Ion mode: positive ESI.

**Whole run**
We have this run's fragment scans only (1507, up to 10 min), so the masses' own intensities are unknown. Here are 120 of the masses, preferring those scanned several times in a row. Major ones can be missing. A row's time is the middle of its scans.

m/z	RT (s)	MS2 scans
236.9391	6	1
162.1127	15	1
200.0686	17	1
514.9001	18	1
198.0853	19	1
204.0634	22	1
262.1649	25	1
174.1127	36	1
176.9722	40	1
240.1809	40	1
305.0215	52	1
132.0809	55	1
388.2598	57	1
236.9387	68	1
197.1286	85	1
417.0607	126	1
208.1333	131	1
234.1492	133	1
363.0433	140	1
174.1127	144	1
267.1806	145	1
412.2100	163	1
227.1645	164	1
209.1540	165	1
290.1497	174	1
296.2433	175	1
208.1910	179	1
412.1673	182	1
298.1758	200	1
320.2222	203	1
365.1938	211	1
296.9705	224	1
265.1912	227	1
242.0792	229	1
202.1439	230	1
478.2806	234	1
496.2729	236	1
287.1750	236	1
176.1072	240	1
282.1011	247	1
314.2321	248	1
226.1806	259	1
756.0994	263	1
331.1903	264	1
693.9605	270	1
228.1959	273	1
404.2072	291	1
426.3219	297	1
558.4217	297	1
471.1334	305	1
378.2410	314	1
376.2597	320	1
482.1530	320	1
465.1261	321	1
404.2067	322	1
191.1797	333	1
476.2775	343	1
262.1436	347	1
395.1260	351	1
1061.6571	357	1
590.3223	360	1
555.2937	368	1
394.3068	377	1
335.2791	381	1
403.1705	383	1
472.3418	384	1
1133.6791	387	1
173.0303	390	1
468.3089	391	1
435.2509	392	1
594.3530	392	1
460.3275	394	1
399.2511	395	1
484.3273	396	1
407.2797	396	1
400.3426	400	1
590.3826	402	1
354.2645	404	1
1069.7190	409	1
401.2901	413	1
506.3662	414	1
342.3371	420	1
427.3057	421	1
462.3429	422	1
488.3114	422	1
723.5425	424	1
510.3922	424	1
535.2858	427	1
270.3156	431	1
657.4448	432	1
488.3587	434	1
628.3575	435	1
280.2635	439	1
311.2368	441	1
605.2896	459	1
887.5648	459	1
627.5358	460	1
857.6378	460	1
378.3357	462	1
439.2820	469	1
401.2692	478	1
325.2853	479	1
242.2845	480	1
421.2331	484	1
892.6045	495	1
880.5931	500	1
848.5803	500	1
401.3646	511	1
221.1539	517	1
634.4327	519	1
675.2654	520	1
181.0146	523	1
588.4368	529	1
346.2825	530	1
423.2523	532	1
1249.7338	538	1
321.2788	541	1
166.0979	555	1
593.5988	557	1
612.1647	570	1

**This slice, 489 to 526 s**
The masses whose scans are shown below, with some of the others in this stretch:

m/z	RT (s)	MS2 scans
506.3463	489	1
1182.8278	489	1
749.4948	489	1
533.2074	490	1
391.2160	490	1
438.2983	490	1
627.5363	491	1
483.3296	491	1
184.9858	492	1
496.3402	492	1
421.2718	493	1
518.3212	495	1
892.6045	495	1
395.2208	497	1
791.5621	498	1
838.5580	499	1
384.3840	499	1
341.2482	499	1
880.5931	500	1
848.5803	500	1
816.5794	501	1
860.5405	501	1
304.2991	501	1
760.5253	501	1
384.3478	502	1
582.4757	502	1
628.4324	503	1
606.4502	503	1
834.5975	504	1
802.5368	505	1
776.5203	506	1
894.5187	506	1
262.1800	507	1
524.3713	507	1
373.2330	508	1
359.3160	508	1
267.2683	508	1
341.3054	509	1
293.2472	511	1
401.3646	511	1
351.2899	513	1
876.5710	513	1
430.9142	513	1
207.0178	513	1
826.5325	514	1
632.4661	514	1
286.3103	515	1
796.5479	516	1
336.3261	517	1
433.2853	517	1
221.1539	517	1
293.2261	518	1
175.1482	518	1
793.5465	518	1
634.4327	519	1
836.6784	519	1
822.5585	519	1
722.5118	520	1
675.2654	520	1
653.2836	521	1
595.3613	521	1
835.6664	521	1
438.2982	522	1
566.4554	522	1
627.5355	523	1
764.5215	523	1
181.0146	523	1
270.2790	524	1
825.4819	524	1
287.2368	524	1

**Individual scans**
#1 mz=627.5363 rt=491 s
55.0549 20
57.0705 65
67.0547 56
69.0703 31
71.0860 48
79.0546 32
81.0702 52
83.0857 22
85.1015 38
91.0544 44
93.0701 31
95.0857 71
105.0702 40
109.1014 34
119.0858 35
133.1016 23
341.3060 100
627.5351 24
Tentative composition C41H71O4+.
Peaks:
- 627.5351 C41H71O4+ precursor
- 341.3060 C21H41O3+
- 133.1016 C10H13+
- 119.0858 C9H11+
- 109.1014 C8H13+
- 105.0702 C8H9+
- 95.0857 C7H11+
- 93.0701 C7H9+
- 91.0544 C7H7+
- 85.1015 C6H13+
- 83.0857 C6H11+
- 81.0702 C6H9+
- 79.0546 C6H7+
- 71.0860 C5H11+
- 69.0703 C5H9+
- 67.0547 C5H7+
- 57.0705 C4H9+
- 55.0549 C4H7+

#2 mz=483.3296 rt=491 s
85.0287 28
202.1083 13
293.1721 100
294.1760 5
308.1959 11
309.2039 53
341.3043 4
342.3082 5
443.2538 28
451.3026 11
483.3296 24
Precursor loses CH4O to 451.3026. Small ions: 85.0287 C4H5O2+. No formula scored well. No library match.

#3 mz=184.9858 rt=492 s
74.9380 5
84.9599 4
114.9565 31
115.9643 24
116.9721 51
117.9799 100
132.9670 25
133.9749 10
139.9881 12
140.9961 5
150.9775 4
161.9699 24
Reads as inorganic or metal-containing ion.

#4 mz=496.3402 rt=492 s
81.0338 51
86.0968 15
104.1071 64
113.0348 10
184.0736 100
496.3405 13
Fragments are those of a lysophosphatidylcholine. Mass fits LPC 16:0, C24H50NO7P, as [M+H]+. Branching and the place of the chain on the backbone are not determined.
Peaks:
- 496.3405 C24H51NO7P+ precursor
- 184.0736 C5H15NO4P+
- 104.1071 C5H14NO+
- 86.0968 C5H12N+
- 81.0338 C5H5O+

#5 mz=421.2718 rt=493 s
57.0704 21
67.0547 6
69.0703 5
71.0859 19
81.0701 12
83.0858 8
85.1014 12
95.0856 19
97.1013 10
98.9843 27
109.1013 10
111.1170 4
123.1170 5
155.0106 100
Tentative composition C21H42O6P+.
Peaks:
- 155.0106 C3H8O5P+
- 123.1170 C9H15+
- 111.1170 C8H15+
- 109.1013 C8H13+
- 98.9843 H4O4P+
- 97.1013 C7H13+
- 95.0856 C7H11+
- 85.1014 C6H13+
- 83.0858 C6H11+
- 81.0701 C6H9+
- 71.0859 C5H11+
- 69.0703 C5H9+
- 67.0547 C5H7+
- 57.0704 C4H9+
Structure candidates for C21H41O6P [M+H]+, most likely first:
- CPA(18:0/0:0), CCCCCCCCCCCCCCCCCC(=O)OCC1COP(=O)(O)O1 41%
- none of these 59%

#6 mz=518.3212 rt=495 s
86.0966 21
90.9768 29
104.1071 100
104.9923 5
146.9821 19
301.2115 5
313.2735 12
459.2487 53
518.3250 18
Elutes with scan 4, and the two masses fit one molecule, C24H50NO7P, as [M+H]+ there and [M+Na]+ here. LPC 16:0, C24H50NO7P, [M+Na]+ (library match). The spectrum gives chain length, not branching or attachment site.
Peaks:
- 518.3250 C24H50NNaO7P+ precursor
- 459.2487 C21H41NaO7P+
- 313.2735 C19H37O3+
- 146.9821 C2H5NaO4P+
- 104.1071 C5H14NO+
- 86.0966 C5H12N+

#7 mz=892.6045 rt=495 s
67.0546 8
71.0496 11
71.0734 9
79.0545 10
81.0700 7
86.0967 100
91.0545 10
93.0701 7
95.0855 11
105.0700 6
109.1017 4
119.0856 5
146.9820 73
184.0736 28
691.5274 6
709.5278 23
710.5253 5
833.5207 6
Small ions: 105.0700 C8H9+, 95.0855 C7H11+, 93.0701 C7H9+, 91.0545 C7H7+, 86.0967 C5H12N+, 81.0700 C6H9+, 79.0545 C6H7+, 71.0496 C4H7O+, 67.0546 C5H7+. No formula scored well. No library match. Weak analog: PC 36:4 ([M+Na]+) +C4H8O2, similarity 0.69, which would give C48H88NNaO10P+.

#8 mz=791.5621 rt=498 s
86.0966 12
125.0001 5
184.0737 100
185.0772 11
Probably PC 34:2;O2, C42H80NO10P, as [M+H]+. What was isolated is the M+1 isotope of that ion.

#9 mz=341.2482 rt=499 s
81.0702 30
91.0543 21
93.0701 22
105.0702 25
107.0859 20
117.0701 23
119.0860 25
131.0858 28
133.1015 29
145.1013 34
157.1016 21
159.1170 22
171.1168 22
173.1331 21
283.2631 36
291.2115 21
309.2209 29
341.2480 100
The ion is C23H33O2+.
Peaks:
- 341.2480 C23H33O2+ precursor
- 309.2209 C22H29O+
- 291.2115 C22H27+
- 173.1331 C13H17+
- 171.1168 C13H15+
- 159.1170 C12H15+
- 157.1016 C12H13+
- 145.1013 C11H13+
- 133.1015 C10H13+
- 131.0858 C10H11+
- 119.0860 C9H11+
- 117.0701 C9H9+
- 107.0859 C8H11+
- 105.0702 C8H9+
- 93.0701 C7H9+
- 91.0543 C7H7+
- 81.0702 C6H9+

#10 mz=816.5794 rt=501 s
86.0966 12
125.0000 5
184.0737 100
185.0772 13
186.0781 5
Tentative composition C44H83NO10P+.
Peaks:
- 184.0737 C5H15NO4P+
- 125.0000 C2H6O4P+
- 86.0966 C5H12N+

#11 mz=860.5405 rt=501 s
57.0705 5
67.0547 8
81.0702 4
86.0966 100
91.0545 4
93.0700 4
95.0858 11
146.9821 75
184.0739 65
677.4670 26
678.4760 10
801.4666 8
Tentative composition C46H80NNaO10P+. Another ion of the same compound would help confirm this.
Peaks:
- 801.4666 C43H71NaO10P+
- 677.4670 C41H67NaO4P+
- 146.9821 C2H5NaO4P+
- 95.0858 C7H11+
- 93.0700 C7H9+
- 91.0545 C7H7+
- 86.0966 C5H12N+
- 81.0702 C6H9+
- 67.0547 C5H7+
- 57.0705 C4H9+

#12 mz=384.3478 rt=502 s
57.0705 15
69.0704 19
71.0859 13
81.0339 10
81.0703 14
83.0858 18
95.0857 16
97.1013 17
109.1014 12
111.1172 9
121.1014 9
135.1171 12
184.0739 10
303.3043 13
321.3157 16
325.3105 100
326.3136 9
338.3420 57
Ion C23H46NO3+, likely [M+H]+ of C23H45NO3; structure open.
Peaks:
- 338.3420 C22H44NO+
- 325.3105 C21H41O2+
- 321.3157 C22H41O+
- 303.3043 C22H39+
- 135.1171 C10H15+
- 121.1014 C9H13+
- 111.1172 C8H15+
- 109.1014 C8H13+
- 97.1013 C7H13+
- 95.0857 C7H11+
- 83.0858 C6H11+
- 81.0703 C6H9+
- 81.0339 C5H5O+
- 71.0859 C5H11+
- 69.0704 C5H9+
- 57.0705 C4H9+

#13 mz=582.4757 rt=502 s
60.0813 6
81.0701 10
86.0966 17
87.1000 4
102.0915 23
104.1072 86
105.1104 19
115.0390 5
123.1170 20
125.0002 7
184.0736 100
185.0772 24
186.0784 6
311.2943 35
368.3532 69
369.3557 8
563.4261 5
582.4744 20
Small ions: 123.1170 C9H15+, 104.1072 C5H14NO+, 102.0915 C5H12NO+, 86.0966 C5H12N+, 81.0701 C6H9+, 60.0813 C3H10N+. Commonly read as 104.1072 (choline), though other structures fit. No formula scored well. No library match.

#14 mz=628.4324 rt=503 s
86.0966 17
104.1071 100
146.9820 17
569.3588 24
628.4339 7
[M+Na]+ of LPC 24:1, C32H64NO7P.
Peaks:
- 628.4339 C32H64NNaO7P+ precursor
- 569.3588 C29H55NaO7P+
- 146.9820 C2H5NaO4P+
- 104.1071 C5H14NO+
- 86.0966 C5H12N+

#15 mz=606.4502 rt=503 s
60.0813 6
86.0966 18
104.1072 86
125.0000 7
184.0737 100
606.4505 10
Appears at about the same time as scan 14, and the two masses fit one molecule, C32H64NO7P, as [M+Na]+ there and [M+H]+ here. lysophosphatidylcholine; LPC 24:1; C32H64NO7P; [M+H]+. The chain is known only by its carbons and double bonds.
Peaks:
- 606.4505 C32H65NO7P+ precursor
- 184.0737 C5H15NO4P+
- 125.0000 C2H6O4P+
- 104.1072 C5H14NO+
- 86.0966 C5H12N+
- 60.0813 C3H10N+

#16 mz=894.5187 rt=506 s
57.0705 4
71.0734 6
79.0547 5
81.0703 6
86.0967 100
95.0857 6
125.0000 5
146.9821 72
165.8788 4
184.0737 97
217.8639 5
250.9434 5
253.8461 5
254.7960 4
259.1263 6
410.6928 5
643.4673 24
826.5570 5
Small ions: 95.0857 C7H11+, 86.0967 C5H12N+, 81.0703 C6H9+, 79.0547 C6H7+. No formula scored well. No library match.

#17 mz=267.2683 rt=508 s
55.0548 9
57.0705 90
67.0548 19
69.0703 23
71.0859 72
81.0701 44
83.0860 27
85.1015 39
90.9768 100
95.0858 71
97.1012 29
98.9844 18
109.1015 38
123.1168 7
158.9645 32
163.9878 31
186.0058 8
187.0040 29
The ion is C18H35O+.
Peaks:
- 123.1168 C9H15+
- 109.1015 C8H13+
- 97.1012 C7H13+
- 95.0858 C7H11+
- 85.1015 C6H13+
- 83.0860 C6H11+
- 81.0701 C6H9+
- 71.0859 C5H11+
- 69.0703 C5H9+
- 67.0548 C5H7+
- 57.0705 C4H9+
- 55.0548 C4H7+

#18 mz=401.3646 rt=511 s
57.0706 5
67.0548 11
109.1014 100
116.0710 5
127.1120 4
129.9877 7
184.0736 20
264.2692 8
Small ions: 109.1014 C8H13+, 67.0548 C5H7+, 57.0706 C4H9+. Candidate ion formulas, none certain: C24H49O4+ 0.45. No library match.

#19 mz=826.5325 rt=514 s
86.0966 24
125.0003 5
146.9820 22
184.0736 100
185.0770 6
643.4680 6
Tentative composition C46H78NNaO8P+. Another ion of the same compound would help confirm this.
Peaks:
- 643.4680 C34H69NaO7P+
- 146.9820 C2H5NaO4P+
- 86.0966 C5H12N+

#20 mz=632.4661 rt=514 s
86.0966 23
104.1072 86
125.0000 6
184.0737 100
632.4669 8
Probably LPC 26:2, C34H66NO7P, as [M+H]+.
Peaks:
- 632.4669 C34H67NO7P+ precursor
- 184.0737 C5H15NO4P+
- 125.0000 C2H6O4P+
- 104.1072 C5H14NO+
- 86.0966 C5H12N+

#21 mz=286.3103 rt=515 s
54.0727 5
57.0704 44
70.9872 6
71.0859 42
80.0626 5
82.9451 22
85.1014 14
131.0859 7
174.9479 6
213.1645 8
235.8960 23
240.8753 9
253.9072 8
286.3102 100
Tentative composition C18H40NO+. The call may need more than this one scan.
Peaks:
- 286.3102 C18H40NO+ precursor
- 85.1014 C6H13+
- 71.0859 C5H11+
- 57.0704 C4H9+

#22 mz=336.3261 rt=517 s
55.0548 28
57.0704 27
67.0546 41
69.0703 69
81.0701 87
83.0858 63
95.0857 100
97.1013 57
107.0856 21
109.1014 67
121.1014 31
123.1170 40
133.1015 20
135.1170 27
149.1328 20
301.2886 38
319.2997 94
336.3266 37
A weak lead: FA 22:2 amide, C22H41NO, [M+H]+.
Peaks:
- 336.3266 C22H42NO+ precursor
- 319.2997 C22H39O+
- 301.2886 C22H37+
- 149.1328 C11H17+
- 135.1170 C10H15+
- 133.1015 C10H13+
- 123.1170 C9H15+
- 121.1014 C9H13+
- 109.1014 C8H13+
- 107.0856 C8H11+
- 97.1013 C7H13+
- 95.0857 C7H11+
- 83.0858 C6H11+
- 81.0701 C6H9+
- 69.0703 C5H9+
- 67.0546 C5H7+
- 57.0704 C4H9+
- 55.0548 C4H7+

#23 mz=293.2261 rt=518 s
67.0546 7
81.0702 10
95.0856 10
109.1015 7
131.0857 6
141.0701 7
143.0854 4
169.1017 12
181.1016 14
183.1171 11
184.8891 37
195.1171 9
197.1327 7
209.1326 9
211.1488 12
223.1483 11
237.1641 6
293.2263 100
The ion is C22H29+. Another ion of the same compound would help confirm this.
Peaks:
- 293.2263 C22H29+ precursor
- 237.1641 C18H21+
- 223.1483 C17H19+
- 211.1488 C16H19+
- 209.1326 C16H17+
- 197.1327 C15H17+
- 195.1171 C15H15+
- 183.1171 C14H15+
- 181.1016 C14H13+
- 169.1017 C13H13+
- 143.0854 C11H11+
- 141.0701 C11H9+
- 131.0857 C10H11+
- 109.1015 C8H13+
- 95.0856 C7H11+
- 81.0702 C6H9+
- 67.0546 C5H7+

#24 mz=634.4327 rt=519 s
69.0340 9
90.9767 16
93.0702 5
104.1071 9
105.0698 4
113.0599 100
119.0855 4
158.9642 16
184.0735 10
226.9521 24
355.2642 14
Small ions: 113.0599 C6H9O2+, 104.1071 C5H14NO+, 69.0340 C4H5O+. No formula scored well. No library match.

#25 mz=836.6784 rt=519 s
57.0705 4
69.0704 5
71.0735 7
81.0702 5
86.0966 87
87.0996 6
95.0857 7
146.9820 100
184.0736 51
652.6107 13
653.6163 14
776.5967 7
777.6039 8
Small ions: 95.0857 C7H11+, 86.0966 C5H12N+, 81.0702 C6H9+. No formula scored well. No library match.

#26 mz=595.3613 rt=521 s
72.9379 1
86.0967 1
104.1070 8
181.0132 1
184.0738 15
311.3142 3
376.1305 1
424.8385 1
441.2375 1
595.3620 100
Small ions: 104.1070 C5H14NO+, 86.0967 C5H12N+. Commonly read as 104.1070 (choline), though other structures fit. No formula scored well. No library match.

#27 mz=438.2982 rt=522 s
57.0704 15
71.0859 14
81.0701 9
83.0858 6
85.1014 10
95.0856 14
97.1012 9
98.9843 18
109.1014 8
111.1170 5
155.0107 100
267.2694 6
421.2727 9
The ion is C21H45NO6P+.
Peaks:
- 421.2727 C21H42O6P+
- 267.2694 C18H35O+
- 155.0107 C3H8O5P+
- 111.1170 C8H15+
- 109.1014 C8H13+
- 98.9843 H4O4P+
- 97.1012 C7H13+
- 95.0856 C7H11+
- 85.1014 C6H13+
- 83.0858 C6H11+
- 81.0701 C6H9+
- 71.0859 C5H11+
- 57.0704 C4H9+
Structure candidates for C21H41O6P [M+NH4]+, most likely first:
- CPA(18:0/0:0), CCCCCCCCCCCCCCCCCC(=O)OCC1COP(=O)(O)O1 45%
- CCCCCCCC=CCCCCCCCCC1OCC(COP(=O)(O)O)O1 3%
- none of these 52%

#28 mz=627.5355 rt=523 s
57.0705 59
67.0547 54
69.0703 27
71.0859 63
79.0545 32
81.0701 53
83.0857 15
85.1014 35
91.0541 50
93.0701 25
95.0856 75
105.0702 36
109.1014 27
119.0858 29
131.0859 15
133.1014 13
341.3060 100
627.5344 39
Tentative composition C41H71O4+.
Peaks:
- 627.5344 C41H71O4+ precursor
- 341.3060 C21H41O3+
- 133.1014 C10H13+
- 131.0859 C10H11+
- 119.0858 C9H11+
- 109.1014 C8H13+
- 105.0702 C8H9+
- 95.0856 C7H11+
- 93.0701 C7H9+
- 91.0541 C7H7+
- 85.1014 C6H13+
- 83.0857 C6H11+
- 81.0701 C6H9+
- 79.0545 C6H7+
- 71.0859 C5H11+
- 69.0703 C5H9+
- 67.0547 C5H7+
- 57.0705 C4H9+

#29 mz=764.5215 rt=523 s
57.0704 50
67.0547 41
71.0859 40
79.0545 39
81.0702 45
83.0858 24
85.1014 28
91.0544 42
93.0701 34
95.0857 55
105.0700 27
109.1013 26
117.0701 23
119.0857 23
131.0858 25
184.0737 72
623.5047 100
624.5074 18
The ion is C43H75NO8P+. Likely class: Glycerophospholipids.
Peaks:
- 623.5047 C41H67O4+
- 184.0737 C5H15NO4P+
- 131.0858 C10H11+
- 119.0857 C9H11+
- 117.0701 C9H9+
- 109.1013 C8H13+
- 105.0700 C8H9+
- 95.0857 C7H11+
- 93.0701 C7H9+
- 91.0544 C7H7+
- 85.1014 C6H13+
- 83.0858 C6H11+
- 81.0702 C6H9+
- 79.0545 C6H7+
- 71.0859 C5H11+
- 67.0547 C5H7+
- 57.0704 C4H9+

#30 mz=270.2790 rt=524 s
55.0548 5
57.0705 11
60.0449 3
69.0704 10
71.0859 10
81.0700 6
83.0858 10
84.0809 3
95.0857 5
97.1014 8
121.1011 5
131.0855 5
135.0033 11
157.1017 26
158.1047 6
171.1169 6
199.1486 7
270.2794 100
Tentative composition C17H36NO+.
Peaks:
- 270.2794 C17H36NO+ precursor
- 121.1011 C9H13+
- 97.1014 C7H13+
- 95.0857 C7H11+
- 84.0809 C5H10N+
- 83.0858 C6H11+
- 81.0700 C6H9+
- 71.0859 C5H11+
- 69.0704 C5H9+
- 60.0449 C2H6NO+
- 57.0705 C4H9+
- 55.0548 C4H7+

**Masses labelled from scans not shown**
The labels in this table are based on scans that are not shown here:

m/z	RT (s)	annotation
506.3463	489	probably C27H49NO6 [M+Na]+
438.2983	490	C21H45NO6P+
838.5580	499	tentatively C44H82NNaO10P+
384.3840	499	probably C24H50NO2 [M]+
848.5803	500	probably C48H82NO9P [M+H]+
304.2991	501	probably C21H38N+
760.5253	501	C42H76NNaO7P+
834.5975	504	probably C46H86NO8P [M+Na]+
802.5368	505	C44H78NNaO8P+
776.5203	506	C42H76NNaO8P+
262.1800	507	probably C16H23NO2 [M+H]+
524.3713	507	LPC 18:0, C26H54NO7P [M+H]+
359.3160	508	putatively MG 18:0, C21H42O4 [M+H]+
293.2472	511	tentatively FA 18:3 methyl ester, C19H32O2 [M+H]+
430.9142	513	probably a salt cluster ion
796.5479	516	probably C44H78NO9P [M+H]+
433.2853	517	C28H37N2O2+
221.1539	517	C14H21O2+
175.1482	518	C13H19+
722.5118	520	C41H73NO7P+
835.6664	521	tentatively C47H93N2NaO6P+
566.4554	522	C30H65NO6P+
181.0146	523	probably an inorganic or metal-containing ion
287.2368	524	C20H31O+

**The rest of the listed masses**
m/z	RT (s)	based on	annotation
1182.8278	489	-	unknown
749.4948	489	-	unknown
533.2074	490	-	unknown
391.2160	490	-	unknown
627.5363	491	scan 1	tentatively C41H71O4+
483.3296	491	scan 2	unknown
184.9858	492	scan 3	probably an inorganic or metal-containing ion
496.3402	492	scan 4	LPC 16:0, C24H50NO7P [M+H]+
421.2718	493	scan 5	tentatively C21H42O6P+
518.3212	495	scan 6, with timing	probably [M+Na]+ of the molecule that gives 496.3402 (LPC 16:0)
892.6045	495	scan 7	unknown
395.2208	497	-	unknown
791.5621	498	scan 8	perhaps an isotope peak of C42H81NO10P+
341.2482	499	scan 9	C23H33O2+
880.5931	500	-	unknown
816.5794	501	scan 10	tentatively C44H83NO10P+
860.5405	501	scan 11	tentatively C46H80NNaO10P+
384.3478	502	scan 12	probably C23H45NO3 [M+H]+
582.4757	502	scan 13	unknown
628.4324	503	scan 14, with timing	probably [M+Na]+ of the molecule that gives 606.4502 (LPC 24:1)
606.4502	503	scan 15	LPC 24:1, C32H64NO7P [M+H]+
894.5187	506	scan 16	unknown
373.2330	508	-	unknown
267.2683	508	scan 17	C18H35O+
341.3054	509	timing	probably [M+H-H2O]+ of the molecule that gives 359.3160 (putatively MG 18:0)
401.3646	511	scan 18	unknown
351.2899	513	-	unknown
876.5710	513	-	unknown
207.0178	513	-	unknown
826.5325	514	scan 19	tentatively C46H78NNaO8P+
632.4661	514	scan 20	likely LPC 26:2, C34H66NO7P [M+H]+
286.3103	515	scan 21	tentatively C18H40NO+
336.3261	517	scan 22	tentatively FA 22:2 amide, C22H41NO [M+H]+, usually a lab contaminant
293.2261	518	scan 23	probably C22H29+
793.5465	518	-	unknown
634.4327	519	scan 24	unknown
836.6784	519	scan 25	unknown
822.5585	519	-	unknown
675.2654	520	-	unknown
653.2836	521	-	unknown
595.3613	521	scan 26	unknown
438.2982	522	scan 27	C21H45NO6P+
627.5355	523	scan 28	tentatively C41H71O4+
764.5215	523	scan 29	C43H75NO8P+
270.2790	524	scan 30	tentatively C17H36NO+
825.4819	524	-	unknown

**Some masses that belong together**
- At 492 s, 2 masses probably come from one molecule, LPC 16:0 (C24H50NO7P): 496.3402 [M+H]+ and 518.3212 [M+Na]+.
- At 503 s, 2 masses probably come from one molecule, LPC 24:1 (C32H64NO7P): 606.4502 [M+H]+ and 628.4324 [M+Na]+.
- At 508 s, 2 masses probably come from one molecule, putatively MG 18:0 (C21H42O4): 359.3160 [M+H]+ and 341.3054 [M+H-H2O]+.